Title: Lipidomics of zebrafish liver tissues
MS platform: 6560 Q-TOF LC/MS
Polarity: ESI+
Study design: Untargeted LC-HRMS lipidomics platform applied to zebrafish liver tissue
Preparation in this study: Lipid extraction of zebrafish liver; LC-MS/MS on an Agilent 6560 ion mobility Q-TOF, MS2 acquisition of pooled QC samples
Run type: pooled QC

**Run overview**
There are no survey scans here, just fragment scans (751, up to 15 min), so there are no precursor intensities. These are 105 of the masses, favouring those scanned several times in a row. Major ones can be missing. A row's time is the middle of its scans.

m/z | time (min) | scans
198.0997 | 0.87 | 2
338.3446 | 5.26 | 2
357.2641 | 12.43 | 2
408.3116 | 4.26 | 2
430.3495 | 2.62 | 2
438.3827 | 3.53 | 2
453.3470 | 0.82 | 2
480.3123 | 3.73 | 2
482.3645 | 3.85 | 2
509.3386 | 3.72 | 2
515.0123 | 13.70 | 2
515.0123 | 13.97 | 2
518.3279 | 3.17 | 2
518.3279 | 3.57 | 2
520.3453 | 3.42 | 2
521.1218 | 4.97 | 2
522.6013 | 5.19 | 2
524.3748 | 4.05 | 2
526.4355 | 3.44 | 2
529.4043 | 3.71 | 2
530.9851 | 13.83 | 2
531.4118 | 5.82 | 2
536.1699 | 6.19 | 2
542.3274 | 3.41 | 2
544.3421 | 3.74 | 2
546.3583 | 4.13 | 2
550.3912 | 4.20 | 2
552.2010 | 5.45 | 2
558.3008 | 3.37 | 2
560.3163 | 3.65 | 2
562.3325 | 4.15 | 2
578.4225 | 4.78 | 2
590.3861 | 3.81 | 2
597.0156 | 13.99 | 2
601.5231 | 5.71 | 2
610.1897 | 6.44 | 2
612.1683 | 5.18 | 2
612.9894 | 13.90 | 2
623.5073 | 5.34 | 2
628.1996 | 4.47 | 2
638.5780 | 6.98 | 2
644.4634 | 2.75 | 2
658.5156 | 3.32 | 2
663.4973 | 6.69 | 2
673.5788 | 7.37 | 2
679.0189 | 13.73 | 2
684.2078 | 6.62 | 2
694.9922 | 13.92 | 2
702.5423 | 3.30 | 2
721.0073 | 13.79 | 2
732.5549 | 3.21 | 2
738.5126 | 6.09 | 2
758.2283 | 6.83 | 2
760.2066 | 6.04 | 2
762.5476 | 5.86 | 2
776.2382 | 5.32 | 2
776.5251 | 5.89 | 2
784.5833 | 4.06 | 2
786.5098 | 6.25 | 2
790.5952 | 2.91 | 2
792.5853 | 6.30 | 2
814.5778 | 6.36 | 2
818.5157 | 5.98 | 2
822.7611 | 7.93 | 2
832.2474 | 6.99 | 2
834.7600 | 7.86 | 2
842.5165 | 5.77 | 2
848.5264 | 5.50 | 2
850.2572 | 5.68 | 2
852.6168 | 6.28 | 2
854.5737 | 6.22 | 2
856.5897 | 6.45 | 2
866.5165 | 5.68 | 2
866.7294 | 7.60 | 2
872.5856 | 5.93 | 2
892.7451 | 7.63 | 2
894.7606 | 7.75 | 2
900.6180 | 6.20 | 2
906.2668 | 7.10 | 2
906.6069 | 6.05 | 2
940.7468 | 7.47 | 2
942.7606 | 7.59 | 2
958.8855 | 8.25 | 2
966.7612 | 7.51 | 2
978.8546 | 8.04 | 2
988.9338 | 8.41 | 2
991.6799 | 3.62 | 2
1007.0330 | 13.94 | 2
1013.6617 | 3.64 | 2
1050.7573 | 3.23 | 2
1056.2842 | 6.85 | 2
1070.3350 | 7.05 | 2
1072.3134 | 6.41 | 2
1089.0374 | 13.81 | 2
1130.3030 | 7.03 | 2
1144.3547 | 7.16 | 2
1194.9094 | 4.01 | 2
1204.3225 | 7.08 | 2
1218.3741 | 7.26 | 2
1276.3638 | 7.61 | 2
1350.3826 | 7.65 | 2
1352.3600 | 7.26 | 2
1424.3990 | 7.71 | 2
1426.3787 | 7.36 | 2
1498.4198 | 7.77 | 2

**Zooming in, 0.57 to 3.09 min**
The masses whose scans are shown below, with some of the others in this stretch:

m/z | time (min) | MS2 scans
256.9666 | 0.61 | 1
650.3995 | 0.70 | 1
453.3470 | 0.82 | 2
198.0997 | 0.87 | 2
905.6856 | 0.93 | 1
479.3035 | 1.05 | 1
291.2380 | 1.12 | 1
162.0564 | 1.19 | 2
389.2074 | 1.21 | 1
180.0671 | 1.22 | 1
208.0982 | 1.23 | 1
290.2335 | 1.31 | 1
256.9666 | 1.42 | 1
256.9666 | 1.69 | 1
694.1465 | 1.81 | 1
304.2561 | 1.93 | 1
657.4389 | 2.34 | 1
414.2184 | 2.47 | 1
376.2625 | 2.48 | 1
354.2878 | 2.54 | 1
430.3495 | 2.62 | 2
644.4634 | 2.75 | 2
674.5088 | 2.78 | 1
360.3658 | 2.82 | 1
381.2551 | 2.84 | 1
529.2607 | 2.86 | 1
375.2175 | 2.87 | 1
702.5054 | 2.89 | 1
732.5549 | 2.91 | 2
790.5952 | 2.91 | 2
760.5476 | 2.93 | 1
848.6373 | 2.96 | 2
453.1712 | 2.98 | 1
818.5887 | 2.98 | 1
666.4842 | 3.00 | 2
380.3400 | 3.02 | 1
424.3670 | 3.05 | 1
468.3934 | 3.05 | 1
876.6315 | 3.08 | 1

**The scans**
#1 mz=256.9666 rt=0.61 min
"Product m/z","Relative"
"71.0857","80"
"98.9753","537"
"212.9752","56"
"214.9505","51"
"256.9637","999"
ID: Likely inorganic or metal-containing ion. (p = 0.65)

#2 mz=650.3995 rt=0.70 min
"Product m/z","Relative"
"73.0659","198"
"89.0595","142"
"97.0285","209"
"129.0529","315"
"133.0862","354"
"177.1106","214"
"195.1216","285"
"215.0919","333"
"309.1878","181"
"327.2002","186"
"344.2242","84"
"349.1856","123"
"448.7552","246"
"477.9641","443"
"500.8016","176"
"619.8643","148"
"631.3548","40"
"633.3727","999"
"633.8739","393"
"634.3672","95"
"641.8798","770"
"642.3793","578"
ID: Ion formula C28H60NO15+; adduct and structure open. A better scan would help confirm this.

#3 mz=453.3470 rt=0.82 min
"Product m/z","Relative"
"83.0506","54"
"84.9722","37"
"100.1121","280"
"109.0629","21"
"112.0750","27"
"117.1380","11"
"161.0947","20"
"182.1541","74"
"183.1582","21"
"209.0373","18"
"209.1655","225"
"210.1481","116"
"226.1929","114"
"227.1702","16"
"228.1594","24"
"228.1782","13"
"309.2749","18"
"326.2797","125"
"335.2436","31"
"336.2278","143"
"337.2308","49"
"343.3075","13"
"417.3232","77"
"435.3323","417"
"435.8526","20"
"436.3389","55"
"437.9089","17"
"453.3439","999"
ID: Ion formula C24H45N4O4+; adduct and structure open. (p = 1.00). Likely class: Lactams.
Annotated peaks:
- 100.1121: C6H14N+
- 112.0750: C6H10NO+
- 182.1541: C11H20NO+
- 209.1655: C12H21N2O+
- 210.1481: C12H20NO2+
- 228.1594: C12H22NO3+
- 326.2797: C18H36N3O2+
- 335.2436: C18H31N4O2+
- 336.2278: C18H30N3O3+
- 435.3323: C24H43N4O3+ (H2O lost)
- 436.3389: C24H44N4O3+•
- 453.3439: C24H45N4O4+ (precursor)

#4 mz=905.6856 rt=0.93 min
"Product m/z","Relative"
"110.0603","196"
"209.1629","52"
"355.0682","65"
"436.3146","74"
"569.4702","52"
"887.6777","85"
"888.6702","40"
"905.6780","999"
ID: Ion formula probably C48H89N8O8+. Another ion of the same compound would help confirm this. (p = 0.63).
Annotated peaks:
- 110.0603: C6H8NO+
- 209.1629: C10H19N5+•
- 569.4702: C25H61N8O6+
- 905.6780: C48H89N8O8+ (precursor)

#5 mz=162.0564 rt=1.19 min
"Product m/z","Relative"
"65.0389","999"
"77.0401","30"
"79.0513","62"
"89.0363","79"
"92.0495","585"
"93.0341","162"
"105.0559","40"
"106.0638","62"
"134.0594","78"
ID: Ion formula C9H8NO2+; adduct and structure open. May be an in-source fragment. (p = 1.00).
Annotated peaks:
- 65.0389: C5H5+ (C4H3NO2 lost)
- 92.0495: C6H6N+ (C3H2O2 lost)
- 93.0341: C6H5O+ (C3H3NO lost)
- 134.0594: C8H8NO+ (CO lost)

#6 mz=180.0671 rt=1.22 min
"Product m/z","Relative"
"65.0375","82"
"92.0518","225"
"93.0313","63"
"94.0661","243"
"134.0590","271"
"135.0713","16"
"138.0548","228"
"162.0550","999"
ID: Tentatively 3-acetamidobenzoic acid, CC(=O)Nc1cccc(C(=O)O)c1 (C9H9NO3, [M+H]+). A better scan would help confirm this. (p = 0.60).
Annotated peaks:
- 65.0375: C5H5+
- 134.0590: C8H8NO+ (CH2O2 lost)
- 138.0548: C7H8NO2+ (C2H2O lost)
- 162.0550: C9H8NO2+ (H2O lost)
Ranked candidates for C9H9NO3 [M+H]+:
- 3-acetamidobenzoic acid, CC(=O)Nc1cccc(C(=O)O)c1 (0.60)
- 4-Acetamidobenzoic acid, CC(=O)Nc1ccc(C(=O)O)cc1 (0.12)
- not listed (0.28)

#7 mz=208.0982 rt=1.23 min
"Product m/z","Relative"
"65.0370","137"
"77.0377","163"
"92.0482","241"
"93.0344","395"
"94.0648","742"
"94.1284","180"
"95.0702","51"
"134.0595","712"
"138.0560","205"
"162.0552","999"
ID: Tentatively ethyl 3-acetamidobenzoate, CCOC(=O)c1cccc(NC(C)=O)c1 (C11H13NO3, [M+H]+). (p = 0.61).
Annotated peaks:
- 77.0377: C6H5+
- 94.0648: C6H8N+
- 134.0595: C8H8NO+ (C3H6O2 lost)
- 162.0552: C9H8NO2+ (C2H6O lost)
Ranked candidates for C11H13NO3 [M+H]+:
- ethyl 3-acetamidobenzoate, CCOC(=O)c1cccc(NC(C)=O)c1 (0.61)
- not listed (0.39)

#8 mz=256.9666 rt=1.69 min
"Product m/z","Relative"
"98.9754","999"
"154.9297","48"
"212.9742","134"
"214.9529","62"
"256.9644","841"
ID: Likely inorganic or metal-containing ion. (p = 0.80)

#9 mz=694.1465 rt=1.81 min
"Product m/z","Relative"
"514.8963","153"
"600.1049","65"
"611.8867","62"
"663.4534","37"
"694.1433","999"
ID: Ion formula probably C36H31N3O6P3+. A better scan would help confirm this.

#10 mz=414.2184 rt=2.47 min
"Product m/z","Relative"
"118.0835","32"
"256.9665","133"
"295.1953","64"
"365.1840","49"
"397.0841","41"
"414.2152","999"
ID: Ion formula probably C21H33KN3O3+. Another ion of the same compound would help confirm this.

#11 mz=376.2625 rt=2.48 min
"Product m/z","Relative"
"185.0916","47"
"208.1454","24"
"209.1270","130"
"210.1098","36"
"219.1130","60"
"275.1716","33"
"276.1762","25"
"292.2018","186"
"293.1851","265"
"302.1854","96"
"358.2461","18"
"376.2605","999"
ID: Tentatively CC(C)(C)C(=O)Nc1cc(NC(=O)C(C)(C)C)cc(NC(=O)C(C)(C)C)c1 (C21H33N3O3, [M+H]+). (p = 0.67).
Annotated peaks:
- 185.0916: C8H13N2O3+
- 219.1130: C12H15N2O2+
- 292.2018: C16H26N3O2+ (C5H8O lost)
- 293.1851: C16H25N2O3+ (C5H9N lost)
- 302.1854: C17H24N3O2+ (C4H10O lost)
- 376.2605: C21H34N3O3+ (precursor)
Ranked candidates for C21H33N3O3 [M+H]+:
- CC(C)(C)C(=O)Nc1cc(NC(=O)C(C)(C)C)cc(NC(=O)C(C)(C)C)c1 (0.67)
- not listed (0.33)

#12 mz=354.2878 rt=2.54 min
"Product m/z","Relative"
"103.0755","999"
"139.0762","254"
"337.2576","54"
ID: Ion formula probably C17H40NO6+. (p = 0.84).
Annotated peaks:
- 103.0755: C5H11O2+
- 337.2576: C17H37O6+ (NH3 lost)

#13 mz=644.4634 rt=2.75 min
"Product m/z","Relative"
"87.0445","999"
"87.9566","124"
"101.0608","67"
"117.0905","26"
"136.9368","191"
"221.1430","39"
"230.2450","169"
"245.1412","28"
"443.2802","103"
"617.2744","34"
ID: Ion formula probably C31H66NO12+. The call may need more than this one scan. (p = 0.71).
Annotated peaks:
- 87.0445: C4H7O2+

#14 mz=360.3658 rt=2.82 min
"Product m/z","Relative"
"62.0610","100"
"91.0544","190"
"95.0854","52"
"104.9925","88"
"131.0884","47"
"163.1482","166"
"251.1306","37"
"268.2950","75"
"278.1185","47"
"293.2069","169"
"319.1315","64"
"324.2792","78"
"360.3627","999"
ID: [M]+ of C25H46N; a weak lead is Cetalkonium, CCCCCCCCCCCCCCCC[N+](C)(C)Cc1ccccc1 or something close to it.

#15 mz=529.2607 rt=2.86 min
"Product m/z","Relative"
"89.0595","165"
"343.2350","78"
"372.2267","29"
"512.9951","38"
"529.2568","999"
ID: Ion C28H42KO7+, likely [M+K]+ of C28H42O7; structure open. Another ion of the same compound would help confirm this. (p = 0.75)

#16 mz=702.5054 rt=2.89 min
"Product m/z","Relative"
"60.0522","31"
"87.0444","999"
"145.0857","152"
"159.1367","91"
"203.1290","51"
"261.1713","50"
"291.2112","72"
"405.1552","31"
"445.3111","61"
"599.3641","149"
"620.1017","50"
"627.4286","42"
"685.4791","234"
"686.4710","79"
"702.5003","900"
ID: Fragments with one fitting formula: 145.0857 C7H13O3+, 87.0444 C4H7O2+. No confident formula. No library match.

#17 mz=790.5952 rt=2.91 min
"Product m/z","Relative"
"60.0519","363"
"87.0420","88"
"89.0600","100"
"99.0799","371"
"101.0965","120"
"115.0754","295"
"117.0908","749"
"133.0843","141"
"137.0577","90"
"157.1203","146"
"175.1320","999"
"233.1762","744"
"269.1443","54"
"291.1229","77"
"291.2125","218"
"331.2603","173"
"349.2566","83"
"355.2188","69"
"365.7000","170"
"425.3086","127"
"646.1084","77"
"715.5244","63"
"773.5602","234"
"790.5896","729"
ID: Ion formula C39H84NO14+; adduct and structure open. (p = 0.95).
Annotated peaks:
- 89.0600: C4H9O2+
- 99.0799: C6H11O+
- 101.0965: C6H13O+
- 115.0754: C6H11O2+
- 117.0908: C6H13O2+
- 175.1320: C9H19O3+
- 233.1762: C15H23NO+•
- 291.1229: C16H19O5+
- 773.5602: C39H81O14+ (NH3 lost)
- 790.5896: C39H84NO14+ (precursor)

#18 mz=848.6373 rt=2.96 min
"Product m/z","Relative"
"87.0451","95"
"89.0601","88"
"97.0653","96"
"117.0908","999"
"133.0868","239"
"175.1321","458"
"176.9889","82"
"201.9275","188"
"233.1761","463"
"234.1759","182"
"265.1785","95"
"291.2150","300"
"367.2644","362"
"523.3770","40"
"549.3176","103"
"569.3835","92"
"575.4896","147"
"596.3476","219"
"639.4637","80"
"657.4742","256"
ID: Ion formula probably C42H90NO15+.

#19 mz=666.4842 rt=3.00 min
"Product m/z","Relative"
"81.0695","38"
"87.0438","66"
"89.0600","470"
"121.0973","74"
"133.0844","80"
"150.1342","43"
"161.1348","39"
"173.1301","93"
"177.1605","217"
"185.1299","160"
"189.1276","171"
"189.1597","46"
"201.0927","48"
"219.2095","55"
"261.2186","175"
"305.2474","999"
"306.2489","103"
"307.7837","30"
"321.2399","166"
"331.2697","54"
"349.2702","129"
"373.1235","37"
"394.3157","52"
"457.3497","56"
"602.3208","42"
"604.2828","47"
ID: Fragments with one fitting formula: 121.0973 C4H13N2O2+, 89.0600 C4H9O2+, 87.0438 C4H7O2+. Often a marker: 89.0600 (polyethylene glycol unit); isomers are possible. No confident formula. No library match.

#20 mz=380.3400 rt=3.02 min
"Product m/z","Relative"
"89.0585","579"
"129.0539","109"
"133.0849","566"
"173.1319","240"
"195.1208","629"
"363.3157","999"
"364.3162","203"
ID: Ion formula probably C20H46NO5+. A better scan would help confirm this.

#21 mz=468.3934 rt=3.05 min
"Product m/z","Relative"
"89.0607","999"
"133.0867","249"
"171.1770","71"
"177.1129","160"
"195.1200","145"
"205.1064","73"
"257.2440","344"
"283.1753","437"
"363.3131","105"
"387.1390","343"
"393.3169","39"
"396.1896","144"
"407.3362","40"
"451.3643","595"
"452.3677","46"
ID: Ion formula probably C24H54NO7+. A better scan would help confirm this.

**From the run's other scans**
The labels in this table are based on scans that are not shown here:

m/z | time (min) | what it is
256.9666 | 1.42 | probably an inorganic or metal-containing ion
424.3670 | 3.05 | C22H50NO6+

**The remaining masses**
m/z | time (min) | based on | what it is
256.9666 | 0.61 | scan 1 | probably an inorganic or metal-containing ion
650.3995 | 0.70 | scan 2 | probably C28H60NO15+
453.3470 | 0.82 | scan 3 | C24H45N4O4+
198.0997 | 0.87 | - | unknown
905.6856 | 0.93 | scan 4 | tentatively C48H89N8O8+
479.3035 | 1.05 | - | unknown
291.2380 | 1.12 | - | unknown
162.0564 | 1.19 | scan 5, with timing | probably [M+H-H2O]+ of the molecule that gives 180.0671 (tentatively 3-acetamidobenzoic acid)
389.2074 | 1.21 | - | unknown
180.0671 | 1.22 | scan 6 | tentatively 3-acetamidobenzoic acid, C9H9NO3 [M+H]+
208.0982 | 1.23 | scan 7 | tentatively ethyl 3-acetamidobenzoate, C11H13NO3 [M+H]+
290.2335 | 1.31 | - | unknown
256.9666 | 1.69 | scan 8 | probably an inorganic or metal-containing ion
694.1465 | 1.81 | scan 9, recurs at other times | tentatively C36H31N3O6P3+ (perhaps background, or a peak's tail)
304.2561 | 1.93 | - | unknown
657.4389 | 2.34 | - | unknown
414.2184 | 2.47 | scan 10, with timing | probably [M+K]+ of the molecule that gives 376.2625 (C21H33N3O3), usually a lab contaminant
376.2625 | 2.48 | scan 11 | tentatively CC(C)(C)C(=O)Nc1cc(NC(=O)C(C)(C)C)cc(NC(=O)C(C)(C)C)c1, C21H33N3O3 [M+H]+, usually a lab contaminant
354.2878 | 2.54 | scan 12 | tentatively C17H40NO6+
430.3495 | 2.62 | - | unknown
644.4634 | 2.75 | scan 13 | tentatively C31H66NO12+
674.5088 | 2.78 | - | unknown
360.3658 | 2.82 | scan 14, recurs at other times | tentatively Cetalkonium or an isomer, C25H46N [M]+, usually a lab contaminant (perhaps background, or a peak's tail)
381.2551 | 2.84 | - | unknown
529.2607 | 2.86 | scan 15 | probably C28H42O7 [M+K]+
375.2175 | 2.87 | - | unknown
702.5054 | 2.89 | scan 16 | unknown
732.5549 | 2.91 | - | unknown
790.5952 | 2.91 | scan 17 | C39H84NO14+
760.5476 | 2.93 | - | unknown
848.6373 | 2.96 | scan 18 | tentatively C42H90NO15+
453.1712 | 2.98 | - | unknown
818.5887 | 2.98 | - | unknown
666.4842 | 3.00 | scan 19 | unknown
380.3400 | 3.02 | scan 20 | tentatively C20H46NO5+
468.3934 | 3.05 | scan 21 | tentatively C24H54NO7+
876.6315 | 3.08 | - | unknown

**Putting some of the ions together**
- At 1.22 min, 2 masses probably come from one molecule, tentatively 3-acetamidobenzoic acid (C9H9NO3): 180.0671 [M+H]+ and 162.0564 [M+H-H2O]+.
- At 2.48 min, 2 masses probably come from one molecule, tentatively CC(C)(C)C(=O)Nc1cc(NC(=O)C(C)(C)C)cc(NC(=O)C(C)(C)C)c1 (C21H33N3O3), usually a lab contaminant: 376.2625 [M+H]+ and 414.2184 [M+K]+.